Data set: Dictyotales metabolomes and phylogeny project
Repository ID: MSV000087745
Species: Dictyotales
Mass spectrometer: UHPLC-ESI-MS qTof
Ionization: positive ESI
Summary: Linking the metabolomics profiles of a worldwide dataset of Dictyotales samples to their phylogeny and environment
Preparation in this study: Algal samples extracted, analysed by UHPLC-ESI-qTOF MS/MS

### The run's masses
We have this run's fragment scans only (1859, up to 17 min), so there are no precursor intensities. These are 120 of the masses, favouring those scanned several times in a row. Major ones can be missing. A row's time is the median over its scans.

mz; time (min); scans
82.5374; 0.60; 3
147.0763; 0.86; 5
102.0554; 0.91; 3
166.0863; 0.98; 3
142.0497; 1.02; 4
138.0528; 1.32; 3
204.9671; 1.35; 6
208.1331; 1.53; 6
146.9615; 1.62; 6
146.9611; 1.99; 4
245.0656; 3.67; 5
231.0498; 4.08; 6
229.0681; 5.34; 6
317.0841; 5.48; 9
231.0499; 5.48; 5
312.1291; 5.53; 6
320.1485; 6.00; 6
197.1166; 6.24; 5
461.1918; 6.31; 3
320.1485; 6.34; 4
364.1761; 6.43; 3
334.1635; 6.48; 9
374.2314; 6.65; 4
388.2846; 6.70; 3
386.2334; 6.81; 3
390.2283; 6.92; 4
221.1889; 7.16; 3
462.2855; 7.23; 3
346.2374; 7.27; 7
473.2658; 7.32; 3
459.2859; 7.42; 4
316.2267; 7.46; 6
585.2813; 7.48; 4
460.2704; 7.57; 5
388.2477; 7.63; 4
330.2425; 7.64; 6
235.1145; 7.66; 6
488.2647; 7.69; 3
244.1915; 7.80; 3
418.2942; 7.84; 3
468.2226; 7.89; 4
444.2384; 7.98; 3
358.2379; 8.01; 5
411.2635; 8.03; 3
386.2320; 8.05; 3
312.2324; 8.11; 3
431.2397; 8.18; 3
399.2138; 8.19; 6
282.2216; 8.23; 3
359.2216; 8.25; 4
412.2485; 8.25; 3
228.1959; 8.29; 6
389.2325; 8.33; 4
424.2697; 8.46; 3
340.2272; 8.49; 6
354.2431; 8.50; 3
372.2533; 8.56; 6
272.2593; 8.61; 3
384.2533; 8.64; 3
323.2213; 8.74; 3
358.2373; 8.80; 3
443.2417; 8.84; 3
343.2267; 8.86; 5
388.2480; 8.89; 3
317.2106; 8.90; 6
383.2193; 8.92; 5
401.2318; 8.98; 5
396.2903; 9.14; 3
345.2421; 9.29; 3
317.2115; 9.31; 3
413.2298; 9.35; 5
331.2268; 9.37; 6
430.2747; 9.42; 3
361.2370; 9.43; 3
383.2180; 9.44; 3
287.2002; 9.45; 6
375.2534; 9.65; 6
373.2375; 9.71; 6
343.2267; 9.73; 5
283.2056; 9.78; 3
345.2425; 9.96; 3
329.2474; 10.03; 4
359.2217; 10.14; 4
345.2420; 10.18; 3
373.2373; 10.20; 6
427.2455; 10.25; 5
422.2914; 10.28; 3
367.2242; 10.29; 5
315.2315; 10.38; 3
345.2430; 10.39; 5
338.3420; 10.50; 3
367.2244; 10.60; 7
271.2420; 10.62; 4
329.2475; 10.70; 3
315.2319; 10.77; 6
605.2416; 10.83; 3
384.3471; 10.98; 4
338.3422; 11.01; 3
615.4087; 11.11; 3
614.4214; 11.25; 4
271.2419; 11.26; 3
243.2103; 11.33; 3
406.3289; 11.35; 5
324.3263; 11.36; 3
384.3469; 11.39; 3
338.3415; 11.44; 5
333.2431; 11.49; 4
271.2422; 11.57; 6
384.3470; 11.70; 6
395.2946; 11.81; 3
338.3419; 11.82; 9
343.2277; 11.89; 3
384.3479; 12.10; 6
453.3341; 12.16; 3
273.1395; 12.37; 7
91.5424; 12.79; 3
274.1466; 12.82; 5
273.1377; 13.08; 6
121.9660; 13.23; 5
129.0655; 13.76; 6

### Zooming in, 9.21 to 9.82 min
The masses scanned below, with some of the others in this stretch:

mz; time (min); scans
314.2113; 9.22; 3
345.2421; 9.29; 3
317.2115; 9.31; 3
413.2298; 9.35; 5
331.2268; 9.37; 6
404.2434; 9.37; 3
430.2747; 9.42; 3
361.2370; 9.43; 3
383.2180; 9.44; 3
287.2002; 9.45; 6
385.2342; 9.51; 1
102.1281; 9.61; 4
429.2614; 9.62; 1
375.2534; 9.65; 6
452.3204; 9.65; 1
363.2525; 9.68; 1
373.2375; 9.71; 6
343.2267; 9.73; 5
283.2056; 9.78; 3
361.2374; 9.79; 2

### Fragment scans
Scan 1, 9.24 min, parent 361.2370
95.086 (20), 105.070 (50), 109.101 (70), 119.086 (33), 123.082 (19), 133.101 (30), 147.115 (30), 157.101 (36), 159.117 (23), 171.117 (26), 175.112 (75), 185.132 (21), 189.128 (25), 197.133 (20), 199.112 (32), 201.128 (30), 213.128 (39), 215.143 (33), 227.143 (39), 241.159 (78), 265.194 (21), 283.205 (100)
Ion C22H33O4+, likely [M+H]+ of C22H32O4; structure open.

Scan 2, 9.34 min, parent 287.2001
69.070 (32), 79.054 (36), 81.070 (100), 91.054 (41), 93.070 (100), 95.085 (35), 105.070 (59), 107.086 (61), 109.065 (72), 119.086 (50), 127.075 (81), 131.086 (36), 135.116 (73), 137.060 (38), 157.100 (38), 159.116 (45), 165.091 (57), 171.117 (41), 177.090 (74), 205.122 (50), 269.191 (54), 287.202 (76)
The ion is C19H27O2+.

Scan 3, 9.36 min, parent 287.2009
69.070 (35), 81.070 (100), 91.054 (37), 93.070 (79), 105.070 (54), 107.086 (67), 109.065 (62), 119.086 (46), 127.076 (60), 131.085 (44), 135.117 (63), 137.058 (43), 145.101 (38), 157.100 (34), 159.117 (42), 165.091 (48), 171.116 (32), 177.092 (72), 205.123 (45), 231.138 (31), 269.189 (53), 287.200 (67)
The ion is C19H27O2+.

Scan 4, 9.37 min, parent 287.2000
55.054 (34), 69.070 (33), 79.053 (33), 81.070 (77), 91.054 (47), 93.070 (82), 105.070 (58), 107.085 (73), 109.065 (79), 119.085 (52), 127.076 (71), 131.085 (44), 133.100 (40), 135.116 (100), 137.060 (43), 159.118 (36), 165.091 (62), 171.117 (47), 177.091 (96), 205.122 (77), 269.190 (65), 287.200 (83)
The ion is C19H27O2+.

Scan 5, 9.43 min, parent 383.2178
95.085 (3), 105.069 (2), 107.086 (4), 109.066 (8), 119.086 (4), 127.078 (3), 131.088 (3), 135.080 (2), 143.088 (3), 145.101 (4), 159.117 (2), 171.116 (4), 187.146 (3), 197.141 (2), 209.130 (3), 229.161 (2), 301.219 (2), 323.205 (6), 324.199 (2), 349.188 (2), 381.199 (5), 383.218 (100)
Elutes with scan 1, and the two masses fit one molecule, C22H32O4, as [M+H]+ there and [M+Na]+ here. That would make the ion C22H32NaO4+.

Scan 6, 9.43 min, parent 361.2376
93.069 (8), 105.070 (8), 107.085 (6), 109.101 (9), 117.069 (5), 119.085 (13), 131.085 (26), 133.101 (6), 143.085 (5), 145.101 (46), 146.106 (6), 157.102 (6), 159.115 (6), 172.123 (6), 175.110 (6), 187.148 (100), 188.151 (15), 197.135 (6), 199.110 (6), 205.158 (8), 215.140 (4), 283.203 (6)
The ion is C22H33O4+. Class: Prenol lipids.

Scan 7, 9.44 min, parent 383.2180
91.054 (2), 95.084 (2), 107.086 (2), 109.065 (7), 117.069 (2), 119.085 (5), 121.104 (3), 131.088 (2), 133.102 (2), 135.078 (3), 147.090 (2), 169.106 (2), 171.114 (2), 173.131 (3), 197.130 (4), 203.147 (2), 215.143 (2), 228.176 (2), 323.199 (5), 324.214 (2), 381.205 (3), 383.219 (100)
Appears at about the same time as scan 1, and together they fit one molecule, C22H32O4, as [M+H]+ there and [M+Na]+ here. That would make the ion C22H32NaO4+.

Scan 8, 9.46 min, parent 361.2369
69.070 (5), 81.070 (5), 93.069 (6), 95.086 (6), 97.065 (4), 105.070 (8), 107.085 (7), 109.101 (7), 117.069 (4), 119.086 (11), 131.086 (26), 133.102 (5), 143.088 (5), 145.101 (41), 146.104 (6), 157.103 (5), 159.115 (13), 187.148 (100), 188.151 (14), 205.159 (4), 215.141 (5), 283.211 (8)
The ion is C22H33O4+. Class: Prenol lipids.

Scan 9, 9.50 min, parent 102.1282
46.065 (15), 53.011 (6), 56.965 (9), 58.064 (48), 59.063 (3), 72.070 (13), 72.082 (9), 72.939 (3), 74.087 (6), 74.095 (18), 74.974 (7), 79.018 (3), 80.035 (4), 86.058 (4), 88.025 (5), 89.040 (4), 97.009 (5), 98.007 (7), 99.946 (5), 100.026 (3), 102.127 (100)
The ion is C6H16N+. A better scan would help confirm this.

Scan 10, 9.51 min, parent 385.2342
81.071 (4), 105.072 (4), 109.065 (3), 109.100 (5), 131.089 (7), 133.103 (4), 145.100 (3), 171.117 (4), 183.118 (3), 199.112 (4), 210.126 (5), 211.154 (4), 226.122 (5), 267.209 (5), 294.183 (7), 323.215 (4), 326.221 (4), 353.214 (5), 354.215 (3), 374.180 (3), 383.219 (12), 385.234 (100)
Tentative composition C22H34NaO4+.

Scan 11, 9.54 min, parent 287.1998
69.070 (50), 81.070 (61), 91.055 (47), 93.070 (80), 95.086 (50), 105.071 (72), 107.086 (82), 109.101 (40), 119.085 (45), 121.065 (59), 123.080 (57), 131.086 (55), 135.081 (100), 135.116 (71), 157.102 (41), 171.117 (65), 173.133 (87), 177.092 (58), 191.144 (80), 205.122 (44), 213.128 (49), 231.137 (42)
The ion is C19H27O2+.

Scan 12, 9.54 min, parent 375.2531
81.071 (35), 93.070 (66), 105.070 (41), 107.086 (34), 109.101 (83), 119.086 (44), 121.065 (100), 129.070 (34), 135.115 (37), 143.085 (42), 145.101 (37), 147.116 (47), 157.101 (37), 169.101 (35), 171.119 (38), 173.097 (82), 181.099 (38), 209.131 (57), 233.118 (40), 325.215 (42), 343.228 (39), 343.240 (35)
The ion is C23H35O4+.
Ranked candidates for C23H34O4 [M+H]+: Rostafuroxin, CC12CCC(O)CC1CCC1C2CCC2(C)C(O)(c3ccoc3)CCC12O 0.23; Calcitroate, C=C1C(=CC=C2CCCC3(C)C2CCC3C(C)CC(=O)O)CC(O)CC1O 0.06; other 0.71

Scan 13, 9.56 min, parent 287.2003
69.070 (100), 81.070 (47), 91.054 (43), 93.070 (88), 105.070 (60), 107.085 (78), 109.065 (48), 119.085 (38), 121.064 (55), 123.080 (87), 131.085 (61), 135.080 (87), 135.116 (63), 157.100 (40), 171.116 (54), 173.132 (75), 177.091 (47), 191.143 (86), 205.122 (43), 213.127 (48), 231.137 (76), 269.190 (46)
The ion is C19H27O2+.

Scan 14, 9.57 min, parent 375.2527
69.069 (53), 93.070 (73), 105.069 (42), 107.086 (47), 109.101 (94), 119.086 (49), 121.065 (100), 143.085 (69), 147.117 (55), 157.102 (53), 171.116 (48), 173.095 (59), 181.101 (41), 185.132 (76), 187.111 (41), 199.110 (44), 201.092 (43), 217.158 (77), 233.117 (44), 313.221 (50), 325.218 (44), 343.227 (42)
Ion C23H35O4+, likely [M+H]+ of C23H34O4; structure open.

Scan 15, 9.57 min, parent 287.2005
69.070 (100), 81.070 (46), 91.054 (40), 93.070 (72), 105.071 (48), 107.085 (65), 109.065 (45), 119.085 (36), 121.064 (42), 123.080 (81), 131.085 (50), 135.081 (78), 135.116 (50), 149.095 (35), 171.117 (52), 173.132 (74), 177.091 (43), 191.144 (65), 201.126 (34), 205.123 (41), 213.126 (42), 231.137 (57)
The ion is C19H27O2+.

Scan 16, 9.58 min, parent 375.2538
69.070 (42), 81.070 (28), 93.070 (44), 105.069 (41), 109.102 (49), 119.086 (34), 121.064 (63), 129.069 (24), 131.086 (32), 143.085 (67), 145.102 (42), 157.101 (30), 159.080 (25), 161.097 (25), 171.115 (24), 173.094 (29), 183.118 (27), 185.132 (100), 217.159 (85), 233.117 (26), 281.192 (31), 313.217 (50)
Ion C23H35O4+, likely [M+H]+ of C23H34O4; structure open.

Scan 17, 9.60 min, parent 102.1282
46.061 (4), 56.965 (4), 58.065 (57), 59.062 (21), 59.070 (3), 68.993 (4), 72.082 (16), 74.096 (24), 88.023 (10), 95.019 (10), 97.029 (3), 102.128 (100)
Tentatively Triethylamine, CCN(CC)CC (C6H15N, [M+H]+). Class: Organonitrogen compounds. A better scan would help confirm this.
Ranked candidates for C6H15N [M+H]+: Triethylamine, CCN(CC)CC 0.61; other 0.39

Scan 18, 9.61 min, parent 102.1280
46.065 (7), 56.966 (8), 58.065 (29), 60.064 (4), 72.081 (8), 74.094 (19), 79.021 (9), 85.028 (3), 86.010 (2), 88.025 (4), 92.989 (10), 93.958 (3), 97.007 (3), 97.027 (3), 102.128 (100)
Tentatively Triethylamine, CCN(CC)CC (C6H15N, [M+H]+).

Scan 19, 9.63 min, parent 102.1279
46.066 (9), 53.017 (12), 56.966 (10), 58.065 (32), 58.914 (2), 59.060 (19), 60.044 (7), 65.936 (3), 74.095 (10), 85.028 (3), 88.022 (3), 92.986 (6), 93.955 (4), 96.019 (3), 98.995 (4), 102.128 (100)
The ion is C6H16N+. A better scan would help confirm this.

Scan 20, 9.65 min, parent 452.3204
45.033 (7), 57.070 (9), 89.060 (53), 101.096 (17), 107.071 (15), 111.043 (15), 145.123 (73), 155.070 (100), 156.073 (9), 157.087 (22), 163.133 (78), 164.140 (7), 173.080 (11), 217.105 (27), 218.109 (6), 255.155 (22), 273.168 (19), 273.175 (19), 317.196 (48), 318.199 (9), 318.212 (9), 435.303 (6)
Tentatively Bis[2-(2-butoxyethoxy)ethyl] hexandioate, CCCCOCCOCCOC(=O)CCCCC(=O)OCCOCCOCCCC (C22H42O8, [M+NH4]+).
Ranked candidates for C22H42O8 [M+NH4]+: Bis[2-(2-butoxyethoxy)ethyl] hexandioate, CCCCOCCOCCOC(=O)CCCCC(=O)OCCOCCOCCCC 0.55; bis[2-(2-butoxyethoxy)ethyl] 2-propylpropanedioate, CCCCOCCOCCOC(=O)C(CCC)C(=O)OCCOCCOCCCC 0.03; other 0.42

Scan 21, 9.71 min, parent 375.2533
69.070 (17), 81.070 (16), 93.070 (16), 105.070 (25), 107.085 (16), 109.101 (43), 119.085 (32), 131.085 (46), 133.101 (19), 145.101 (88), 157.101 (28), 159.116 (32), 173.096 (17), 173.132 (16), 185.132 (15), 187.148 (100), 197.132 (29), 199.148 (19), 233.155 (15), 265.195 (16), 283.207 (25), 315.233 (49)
The ion is C23H35O4+.

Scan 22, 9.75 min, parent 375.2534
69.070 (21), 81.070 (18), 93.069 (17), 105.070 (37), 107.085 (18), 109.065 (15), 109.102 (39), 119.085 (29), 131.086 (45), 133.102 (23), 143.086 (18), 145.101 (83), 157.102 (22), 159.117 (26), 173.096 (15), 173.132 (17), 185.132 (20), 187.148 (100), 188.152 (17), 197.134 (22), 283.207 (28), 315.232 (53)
The ion is C23H35O4+.

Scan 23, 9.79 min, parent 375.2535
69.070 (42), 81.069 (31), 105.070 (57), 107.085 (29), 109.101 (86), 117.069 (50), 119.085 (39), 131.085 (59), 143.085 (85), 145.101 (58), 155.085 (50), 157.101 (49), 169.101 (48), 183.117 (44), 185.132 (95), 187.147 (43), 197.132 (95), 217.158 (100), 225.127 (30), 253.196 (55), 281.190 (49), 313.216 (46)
Ion C23H35O4+, likely [M+H]+ of C23H34O4; structure open.
Ranked candidates for C23H34O4 [M+H]+: Rostafuroxin, CC12CCC(O)CC1CCC1C2CCC2(C)C(O)(c3ccoc3)CCC12O 0.16; C=C1CCC=C(C)CCC(C(=CCC=C(C)C)COC(C)=O)C1C(=O)OC 0.05; 21-acetoxypregnenolone, CC(=O)OCC(=O)C1CCC2C3CC=C4CC(O)CCC4(C)C3CCC12C 0.05; other 0.74

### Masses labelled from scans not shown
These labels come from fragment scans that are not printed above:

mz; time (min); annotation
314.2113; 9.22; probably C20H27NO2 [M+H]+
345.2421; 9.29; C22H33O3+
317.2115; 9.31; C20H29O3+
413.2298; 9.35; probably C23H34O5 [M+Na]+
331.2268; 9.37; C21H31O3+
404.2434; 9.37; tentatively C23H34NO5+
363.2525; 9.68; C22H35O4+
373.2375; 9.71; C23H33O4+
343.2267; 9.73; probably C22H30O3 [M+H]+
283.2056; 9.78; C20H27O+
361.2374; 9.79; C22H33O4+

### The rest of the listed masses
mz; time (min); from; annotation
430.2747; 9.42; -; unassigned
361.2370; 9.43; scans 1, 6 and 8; probably C22H32O4 [M+H]+
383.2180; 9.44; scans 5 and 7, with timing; probably [M+Na]+ of the molecule that gives 361.2370 (C22H32O4)
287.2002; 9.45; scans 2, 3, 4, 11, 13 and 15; C19H27O2+
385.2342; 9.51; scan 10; tentatively C22H34NaO4+
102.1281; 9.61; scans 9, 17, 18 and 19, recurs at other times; tentatively Triethylamine, C6H15N [M+H]+, usually a lab contaminant (perhaps background, or a peak's tail)
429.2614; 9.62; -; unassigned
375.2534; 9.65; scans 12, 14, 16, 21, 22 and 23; probably C23H34O4 [M+H]+
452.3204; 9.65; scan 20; tentatively Bis[2-(2-butoxyethoxy)ethyl] hexandioate, C22H42O8 [M+NH4]+, usually a lab contaminant

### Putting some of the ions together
- At 9.43 min, 2 masses probably come from one molecule, C22H32O4: 361.2370 [M+H]+ and 383.2180 [M+Na]+.